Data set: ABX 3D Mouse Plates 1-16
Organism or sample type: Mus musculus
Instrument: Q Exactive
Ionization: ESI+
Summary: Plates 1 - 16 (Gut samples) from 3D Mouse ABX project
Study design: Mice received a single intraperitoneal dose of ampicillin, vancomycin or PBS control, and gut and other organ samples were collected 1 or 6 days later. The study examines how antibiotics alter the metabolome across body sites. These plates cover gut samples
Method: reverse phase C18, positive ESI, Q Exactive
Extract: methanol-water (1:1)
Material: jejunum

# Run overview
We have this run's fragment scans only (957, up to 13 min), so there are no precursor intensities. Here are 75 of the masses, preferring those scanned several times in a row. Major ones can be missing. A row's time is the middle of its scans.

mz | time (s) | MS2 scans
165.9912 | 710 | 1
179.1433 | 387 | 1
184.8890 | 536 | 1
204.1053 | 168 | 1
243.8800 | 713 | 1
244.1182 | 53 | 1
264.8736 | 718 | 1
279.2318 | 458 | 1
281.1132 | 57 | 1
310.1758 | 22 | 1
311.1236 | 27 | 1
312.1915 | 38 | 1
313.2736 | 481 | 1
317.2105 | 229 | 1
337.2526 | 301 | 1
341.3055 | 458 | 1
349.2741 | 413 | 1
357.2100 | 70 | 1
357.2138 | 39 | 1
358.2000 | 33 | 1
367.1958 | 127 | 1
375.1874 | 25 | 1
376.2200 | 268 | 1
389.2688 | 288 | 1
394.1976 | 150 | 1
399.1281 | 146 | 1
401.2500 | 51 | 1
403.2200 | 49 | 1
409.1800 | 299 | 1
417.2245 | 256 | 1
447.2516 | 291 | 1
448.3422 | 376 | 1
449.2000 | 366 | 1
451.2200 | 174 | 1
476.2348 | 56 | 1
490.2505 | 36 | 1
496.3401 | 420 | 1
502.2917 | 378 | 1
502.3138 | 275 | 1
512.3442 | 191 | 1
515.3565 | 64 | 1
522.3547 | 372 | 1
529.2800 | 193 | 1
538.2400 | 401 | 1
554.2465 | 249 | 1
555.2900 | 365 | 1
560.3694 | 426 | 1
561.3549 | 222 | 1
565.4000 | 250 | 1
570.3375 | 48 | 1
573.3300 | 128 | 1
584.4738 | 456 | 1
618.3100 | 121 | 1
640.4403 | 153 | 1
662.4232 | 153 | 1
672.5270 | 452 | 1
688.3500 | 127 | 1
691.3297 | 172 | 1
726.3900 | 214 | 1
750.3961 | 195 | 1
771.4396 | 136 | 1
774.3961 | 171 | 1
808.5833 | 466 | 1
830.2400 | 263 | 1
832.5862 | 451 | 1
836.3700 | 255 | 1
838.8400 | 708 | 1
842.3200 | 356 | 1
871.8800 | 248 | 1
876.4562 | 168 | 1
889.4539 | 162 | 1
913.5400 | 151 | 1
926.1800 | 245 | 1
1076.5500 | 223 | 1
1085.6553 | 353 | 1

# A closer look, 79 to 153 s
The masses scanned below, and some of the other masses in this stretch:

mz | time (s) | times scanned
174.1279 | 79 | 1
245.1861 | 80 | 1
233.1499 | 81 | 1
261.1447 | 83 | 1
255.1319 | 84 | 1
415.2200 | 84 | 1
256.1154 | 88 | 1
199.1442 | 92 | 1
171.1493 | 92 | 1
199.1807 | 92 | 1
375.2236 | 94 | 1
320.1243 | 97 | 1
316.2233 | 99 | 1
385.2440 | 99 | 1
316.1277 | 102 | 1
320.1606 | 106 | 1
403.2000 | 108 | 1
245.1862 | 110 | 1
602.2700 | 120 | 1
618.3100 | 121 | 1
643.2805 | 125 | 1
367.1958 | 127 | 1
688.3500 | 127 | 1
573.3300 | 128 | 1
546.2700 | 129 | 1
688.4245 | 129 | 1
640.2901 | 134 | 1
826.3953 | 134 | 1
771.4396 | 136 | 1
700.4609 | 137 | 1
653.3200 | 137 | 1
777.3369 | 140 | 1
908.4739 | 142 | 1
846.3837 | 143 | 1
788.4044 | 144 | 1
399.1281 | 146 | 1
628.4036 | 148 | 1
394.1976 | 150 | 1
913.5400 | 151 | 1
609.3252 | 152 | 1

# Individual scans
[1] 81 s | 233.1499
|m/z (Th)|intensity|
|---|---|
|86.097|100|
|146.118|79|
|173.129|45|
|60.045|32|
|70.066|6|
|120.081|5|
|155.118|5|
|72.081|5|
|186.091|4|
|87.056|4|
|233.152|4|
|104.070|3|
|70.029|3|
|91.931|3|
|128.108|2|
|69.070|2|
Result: Likely formula C10H20N2O4 ([M+H]+, ion C10H21N2O4+). (p = 1.00). Class: Carboxylic acids and derivatives.
Structure candidates for C10H20N2O4 [M+H]+, most likely first: CCC(C)C(NC(=O)C(N)CO)C(=O)OC (in silico), p=0.12; something else, p=0.88
Assigned peaks: 60.045 = C2H6NO+; 70.066 = C4H8N+; 72.081 = C4H10N+; 86.097 = C5H12N+; 87.056 = C3H7N2O+; 120.081 = C8H10N+; 146.118 = C7H16NO2+ loss of C3H5NO2; 155.118 = C8H15N2O+ loss of C2H6O3; 173.129 = C8H17N2O2+ loss of C2H4O2; 233.152 = C10H21N2O4+ precursor

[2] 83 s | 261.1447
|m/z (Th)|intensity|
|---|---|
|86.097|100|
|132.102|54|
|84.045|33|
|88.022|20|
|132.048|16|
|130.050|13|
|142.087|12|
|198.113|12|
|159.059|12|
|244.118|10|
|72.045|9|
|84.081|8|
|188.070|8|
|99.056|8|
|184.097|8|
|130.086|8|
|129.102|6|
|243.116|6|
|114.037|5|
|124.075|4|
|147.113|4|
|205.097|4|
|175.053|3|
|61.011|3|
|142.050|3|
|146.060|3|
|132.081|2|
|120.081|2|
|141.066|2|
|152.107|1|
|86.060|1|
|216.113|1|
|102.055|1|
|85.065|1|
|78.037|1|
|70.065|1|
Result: Tentative: gamma-Glutamylleucine (C11H20N2O5, [M+H]+), CC(C)CC(NC(=O)CCC(N)C(=O)O)C(=O)O, or a close isomer.
Assigned peaks: 84.045 = C4H6NO+; 86.060 = C4H8NO+; 86.097 = C5H12N+; 102.055 = C4H8NO2+; 130.050 = C5H8NO3+; 132.102 = C6H14NO2+; 142.050 = C6H8NO3+; 152.107 = C9H14NO+; 198.113 = C10H16NO3+ loss of CH5NO2; 244.118 = C11H18NO5+ loss of NH3

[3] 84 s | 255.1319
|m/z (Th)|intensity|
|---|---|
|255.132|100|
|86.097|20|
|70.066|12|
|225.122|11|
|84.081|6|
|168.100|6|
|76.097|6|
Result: Appears at about the same time as scan 1, and the two masses fit one molecule, C10H20N2O4, as [M+H]+ there and [M+Na]+ here. That would make the ion C10H20N2NaO4+.
Assigned peaks: 70.066 = C4H8N+; 84.081 = C5H10N+; 86.097 = C5H12N+; 168.100 = C7H15NNaO2+ loss of C3H5NO2; 225.122 = C9H18N2NaO3+ loss of CH2O; 255.132 = C10H20N2NaO4+ precursor

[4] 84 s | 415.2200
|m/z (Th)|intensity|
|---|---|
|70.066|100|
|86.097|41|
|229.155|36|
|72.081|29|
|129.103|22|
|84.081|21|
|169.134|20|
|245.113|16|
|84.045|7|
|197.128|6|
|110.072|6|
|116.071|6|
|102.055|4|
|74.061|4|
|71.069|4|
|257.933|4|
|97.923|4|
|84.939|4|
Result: Likely formula C18H30N4O7 ([M+H]+, ion C18H31N4O7+). (p = 0.96).
Assigned peaks: 70.066 = C4H8N+; 72.081 = C4H10N+; 74.061 = C3H8NO+; 84.045 = C4H6NO+; 84.081 = C5H10N+; 86.097 = C5H12N+; 102.055 = C4H8NO2+; 110.072 = C5H8N3+; 116.071 = C5H10NO2+; 169.134 = C9H17N2O+; 197.128 = C10H17N2O2+; 229.155 = C11H21N2O3+; 245.113 = C10H17N2O5+

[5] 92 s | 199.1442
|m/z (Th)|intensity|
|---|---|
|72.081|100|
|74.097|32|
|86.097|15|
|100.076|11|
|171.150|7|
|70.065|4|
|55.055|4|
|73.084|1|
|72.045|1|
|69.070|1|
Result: The ion is C10H19N2O2+. (p = 1.00).
Assigned peaks: 70.065 = C4H8N+; 72.081 = C4H10N+; 74.097 = C4H12N+; 86.097 = C5H12N+; 100.076 = C5H10NO+ loss of C5H9NO; 171.150 = C9H19N2O+ loss of CO

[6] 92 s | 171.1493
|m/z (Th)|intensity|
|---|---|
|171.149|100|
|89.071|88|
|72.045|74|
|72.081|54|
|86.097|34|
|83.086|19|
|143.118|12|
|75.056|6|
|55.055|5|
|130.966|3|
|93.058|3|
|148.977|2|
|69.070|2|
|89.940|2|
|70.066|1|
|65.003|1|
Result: Likely formula C9H18N2O ([M+H]+, ion C9H19N2O+). (p = 0.98).
Structure candidates for C9H18N2O [M+H]+, most likely first: 3-Cyclohexyl-1,1-dimethylurea, CN(C)C(=O)NC1CCCCC1, p=0.17; something else, p=0.83
Assigned peaks: 55.055 = C4H7+; 72.045 = C3H6NO+ loss of C6H13N; 72.081 = C4H10N+ loss of C5H9NO; 75.056 = C2H7N2O+ loss of C7H12; 83.086 = C6H11+ loss of C3H8N2O; 86.097 = C5H12N+ loss of C4H7NO; 89.071 = C3H9N2O+ loss of C6H10; 143.118 = C7H15N2O+ loss of C2H4; 171.149 = C9H19N2O+ precursor

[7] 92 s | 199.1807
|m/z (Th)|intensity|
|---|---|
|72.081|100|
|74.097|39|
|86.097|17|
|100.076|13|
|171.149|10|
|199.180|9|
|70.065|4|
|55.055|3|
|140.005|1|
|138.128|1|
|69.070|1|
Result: The ion is C11H23N2O+. (p = 0.94).
Assigned peaks: 72.081 = C4H10N+; 74.097 = C4H12N+; 86.097 = C5H12N+; 100.076 = C5H10NO+ loss of C6H13N; 171.149 = C9H19N2O+ loss of C2H4; 199.180 = C11H23N2O+ precursor

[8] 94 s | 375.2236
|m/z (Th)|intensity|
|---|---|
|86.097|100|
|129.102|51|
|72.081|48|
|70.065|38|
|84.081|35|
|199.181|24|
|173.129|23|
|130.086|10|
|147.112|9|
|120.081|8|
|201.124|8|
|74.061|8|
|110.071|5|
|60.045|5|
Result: Likely formula C16H30N4O6 ([M+H]+, ion C16H31N4O6+). (p = 0.97).
Assigned peaks: 60.045 = C2H6NO+; 70.065 = C4H8N+; 72.081 = C4H10N+; 74.061 = C3H8NO+; 84.081 = C5H10N+; 86.097 = C5H12N+; 110.071 = C5H8N3+; 120.081 = C8H10N+; 130.086 = C6H12NO2+; 147.112 = C6H15N2O2+; 173.129 = C8H17N2O2+; 199.181 = C11H23N2O+; 201.124 = C9H17N2O3+

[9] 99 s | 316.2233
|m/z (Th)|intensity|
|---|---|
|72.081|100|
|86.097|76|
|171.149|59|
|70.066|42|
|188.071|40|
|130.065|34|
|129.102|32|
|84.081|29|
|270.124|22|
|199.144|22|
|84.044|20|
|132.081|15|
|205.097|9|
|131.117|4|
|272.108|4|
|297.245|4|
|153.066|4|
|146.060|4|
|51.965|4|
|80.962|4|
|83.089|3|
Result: Likely formula C15H29N3O4 ([M+H]+, ion C15H30N3O4+). (p = 0.97).
Structure candidates for C15H29N3O4 [M+H]+, most likely first: CC(C)C(N)C(=O)NC(C(=O)NC(C(=O)O)C(C)C)C(C)C, p=0.25; something else, p=0.75
Assigned peaks: 70.066 = C4H8N+; 72.081 = C4H10N+; 84.044 = C4H6NO+; 84.081 = C5H10N+; 86.097 = C5H12N+; 130.065 = C9H8N+; 131.117 = C6H15N2O+; 132.081 = C9H10N+; 171.149 = C9H19N2O+; 199.144 = C10H19N2O2+

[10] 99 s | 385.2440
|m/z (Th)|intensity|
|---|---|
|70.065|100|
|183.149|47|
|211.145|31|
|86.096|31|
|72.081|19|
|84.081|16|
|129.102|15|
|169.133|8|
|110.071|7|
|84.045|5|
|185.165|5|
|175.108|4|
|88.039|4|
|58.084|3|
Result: Likely formula C18H32N4O5 ([M+H]+, ion C18H33N4O5+). (p = 0.98).
Structure candidates for C18H32N4O5 [M+H]+, most likely first: CCC(C)C(NC(=O)C1CCCN1)C(=O)NC(C(=O)NCC(=O)O)C(C)C (in silico), p=0.14; CC(C)CC(NC(=O)C1CCCN1)C(=O)NC(C(=O)NCC(=O)O)C(C)C (in silico), p=0.07; something else, p=0.79
Assigned peaks: 70.065 = C4H8N+; 72.081 = C4H10N+; 84.045 = C4H6NO+; 84.081 = C5H10N+; 86.096 = C5H12N+; 88.039 = C3H6NO2+; 110.071 = C5H8N3+; 169.133 = C9H17N2O+; 175.108 = C7H15N2O3+; 183.149 = C10H19N2O+; 185.165 = C10H21N2O+; 211.145 = C11H19N2O2+

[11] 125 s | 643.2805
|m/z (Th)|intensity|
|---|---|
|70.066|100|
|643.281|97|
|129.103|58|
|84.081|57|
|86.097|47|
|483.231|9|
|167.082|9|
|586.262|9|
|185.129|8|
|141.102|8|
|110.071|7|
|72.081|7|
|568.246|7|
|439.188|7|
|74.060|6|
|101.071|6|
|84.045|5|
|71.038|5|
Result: Small ions: 167.082 C8H11N2O2+, 141.102 C7H13N2O+, 110.071 C5H8N3+, 101.071 C4H9N2O+, 86.097 C5H12N+, 84.081 C5H10N+, 84.045 C4H6NO+, 74.060 C3H8NO+, 72.081 C4H10N+, 70.066 C4H8N+. Often a marker: 86.097 (leucine or isoleucine immonium), 84.081 (lysine or pipecolate immonium), 70.066 (proline immonium); isomers are possible. Candidate ion formulas, none certain: C40H39N2O6+ 0.12. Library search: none.

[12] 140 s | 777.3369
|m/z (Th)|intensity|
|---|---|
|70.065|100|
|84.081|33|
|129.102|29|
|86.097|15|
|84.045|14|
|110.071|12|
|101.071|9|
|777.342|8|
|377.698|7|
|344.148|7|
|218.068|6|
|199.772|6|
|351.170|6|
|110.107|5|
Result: Small ions: 110.071 C5H8N3+, 101.071 C4H9N2O+, 86.097 C5H12N+, 84.081 C5H10N+, 84.045 C4H6NO+, 70.065 C4H8N+. Often a marker: 84.081 (lysine or pipecolate immonium), 70.065 (proline immonium); isomers are possible. No confident formula. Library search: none.

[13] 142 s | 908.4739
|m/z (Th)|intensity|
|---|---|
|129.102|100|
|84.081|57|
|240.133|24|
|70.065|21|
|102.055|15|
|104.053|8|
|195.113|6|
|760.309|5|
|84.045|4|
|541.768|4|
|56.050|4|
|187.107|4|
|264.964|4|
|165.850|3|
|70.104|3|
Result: Small ions: 102.055 C4H8NO2+, 84.081 C5H10N+, 70.065 C4H8N+. Often a marker: 84.081 (lysine or pipecolate immonium), 70.065 (proline immonium); isomers are possible. No confident formula. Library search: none.

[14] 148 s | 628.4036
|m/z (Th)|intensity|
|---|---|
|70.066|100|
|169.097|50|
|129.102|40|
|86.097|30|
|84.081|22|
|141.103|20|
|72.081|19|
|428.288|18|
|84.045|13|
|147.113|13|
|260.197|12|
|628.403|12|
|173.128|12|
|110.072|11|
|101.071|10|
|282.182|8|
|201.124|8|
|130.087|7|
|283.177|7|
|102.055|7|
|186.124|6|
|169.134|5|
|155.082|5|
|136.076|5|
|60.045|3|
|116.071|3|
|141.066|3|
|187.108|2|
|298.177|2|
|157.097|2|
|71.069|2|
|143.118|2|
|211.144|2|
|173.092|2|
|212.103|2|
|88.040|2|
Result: Ion formula probably C29H54N7O8+. (p = 0.54).
Assigned peaks: 70.066 = C4H8N+; 72.081 = C4H10N+; 84.045 = C4H6NO+; 84.081 = C5H10N+; 86.097 = C5H12N+; 101.071 = C4H9N2O+; 102.055 = C4H8NO2+; 110.072 = C5H8N3+; 130.087 = C6H12NO2+; 136.076 = C8H10NO+; 141.103 = C7H13N2O+; 147.113 = C6H15N2O2+; 155.082 = C7H11N2O2+; 169.097 = C8H13N2O2+; 169.134 = C9H17N2O+; 173.128 = C8H17N2O2+; 186.124 = C8H16N3O2+; 201.124 = C9H17N2O3+; 260.197 = C12H26N3O3+; 282.182 = C14H24N3O3+; 283.177 = C13H23N4O3+; 428.288 = C20H38N5O5+; 628.403 = C29H54N7O8+ precursor

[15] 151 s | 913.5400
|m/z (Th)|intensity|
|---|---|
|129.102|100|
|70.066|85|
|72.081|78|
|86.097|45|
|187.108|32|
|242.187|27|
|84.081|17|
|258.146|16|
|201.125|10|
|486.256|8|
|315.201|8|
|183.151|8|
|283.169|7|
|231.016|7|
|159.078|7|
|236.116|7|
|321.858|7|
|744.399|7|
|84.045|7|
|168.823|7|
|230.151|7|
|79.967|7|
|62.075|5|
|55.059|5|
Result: Small ions: 86.097 C5H12N+, 84.081 C5H10N+, 84.045 C4H6NO+, 72.081 C4H10N+, 70.066 C4H8N+. Often a marker: 86.097 (leucine or isoleucine immonium), 84.081 (lysine or pipecolate immonium), 70.066 (proline immonium); isomers are possible. No confident formula. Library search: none.

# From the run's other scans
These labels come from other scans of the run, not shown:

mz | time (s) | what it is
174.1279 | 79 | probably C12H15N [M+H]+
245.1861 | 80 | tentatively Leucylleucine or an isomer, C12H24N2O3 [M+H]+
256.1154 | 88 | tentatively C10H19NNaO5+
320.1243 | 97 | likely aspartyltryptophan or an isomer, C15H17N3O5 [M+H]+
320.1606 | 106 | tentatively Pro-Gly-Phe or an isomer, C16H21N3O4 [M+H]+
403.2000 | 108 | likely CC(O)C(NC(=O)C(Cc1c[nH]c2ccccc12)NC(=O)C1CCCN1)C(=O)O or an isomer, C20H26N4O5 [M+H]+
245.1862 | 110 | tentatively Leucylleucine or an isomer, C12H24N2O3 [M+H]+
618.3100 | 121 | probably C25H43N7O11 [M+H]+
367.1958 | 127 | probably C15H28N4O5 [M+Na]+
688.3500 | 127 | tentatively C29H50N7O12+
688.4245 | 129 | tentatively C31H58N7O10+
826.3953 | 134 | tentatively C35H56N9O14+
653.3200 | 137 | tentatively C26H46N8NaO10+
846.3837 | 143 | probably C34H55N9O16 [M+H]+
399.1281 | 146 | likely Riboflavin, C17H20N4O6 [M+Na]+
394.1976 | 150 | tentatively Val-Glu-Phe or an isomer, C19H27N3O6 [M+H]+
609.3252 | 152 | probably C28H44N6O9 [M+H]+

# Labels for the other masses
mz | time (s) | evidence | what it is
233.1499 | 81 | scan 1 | probably C10H20N2O4 [M+H]+
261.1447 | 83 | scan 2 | tentatively gamma-Glutamylleucine or an isomer, C11H20N2O5 [M+H]+
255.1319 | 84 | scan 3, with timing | probably [M+Na]+ of the molecule that gives 233.1499 (C10H20N2O4)
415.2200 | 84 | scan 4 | probably C18H30N4O7 [M+H]+
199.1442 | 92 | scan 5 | C10H19N2O2+
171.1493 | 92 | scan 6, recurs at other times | probably C9H18N2O [M+H]+ (perhaps background, or a peak's tail)
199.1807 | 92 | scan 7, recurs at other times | C11H23N2O+ (perhaps background, or a peak's tail)
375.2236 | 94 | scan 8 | probably C16H30N4O6 [M+H]+
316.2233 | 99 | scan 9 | probably C15H29N3O4 [M+H]+
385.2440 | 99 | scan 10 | probably C18H32N4O5 [M+H]+
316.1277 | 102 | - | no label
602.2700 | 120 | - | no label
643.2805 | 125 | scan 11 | no label
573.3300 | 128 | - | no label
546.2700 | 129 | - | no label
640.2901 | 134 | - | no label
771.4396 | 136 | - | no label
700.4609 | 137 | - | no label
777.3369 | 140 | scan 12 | no label
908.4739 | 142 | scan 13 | no label
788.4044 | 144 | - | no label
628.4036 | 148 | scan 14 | tentatively C29H54N7O8+
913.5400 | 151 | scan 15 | no label

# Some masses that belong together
- At 81 s, 2 masses probably come from one molecule, C10H20N2O4: 233.1499 [M+H]+ and 255.1319 [M+Na]+.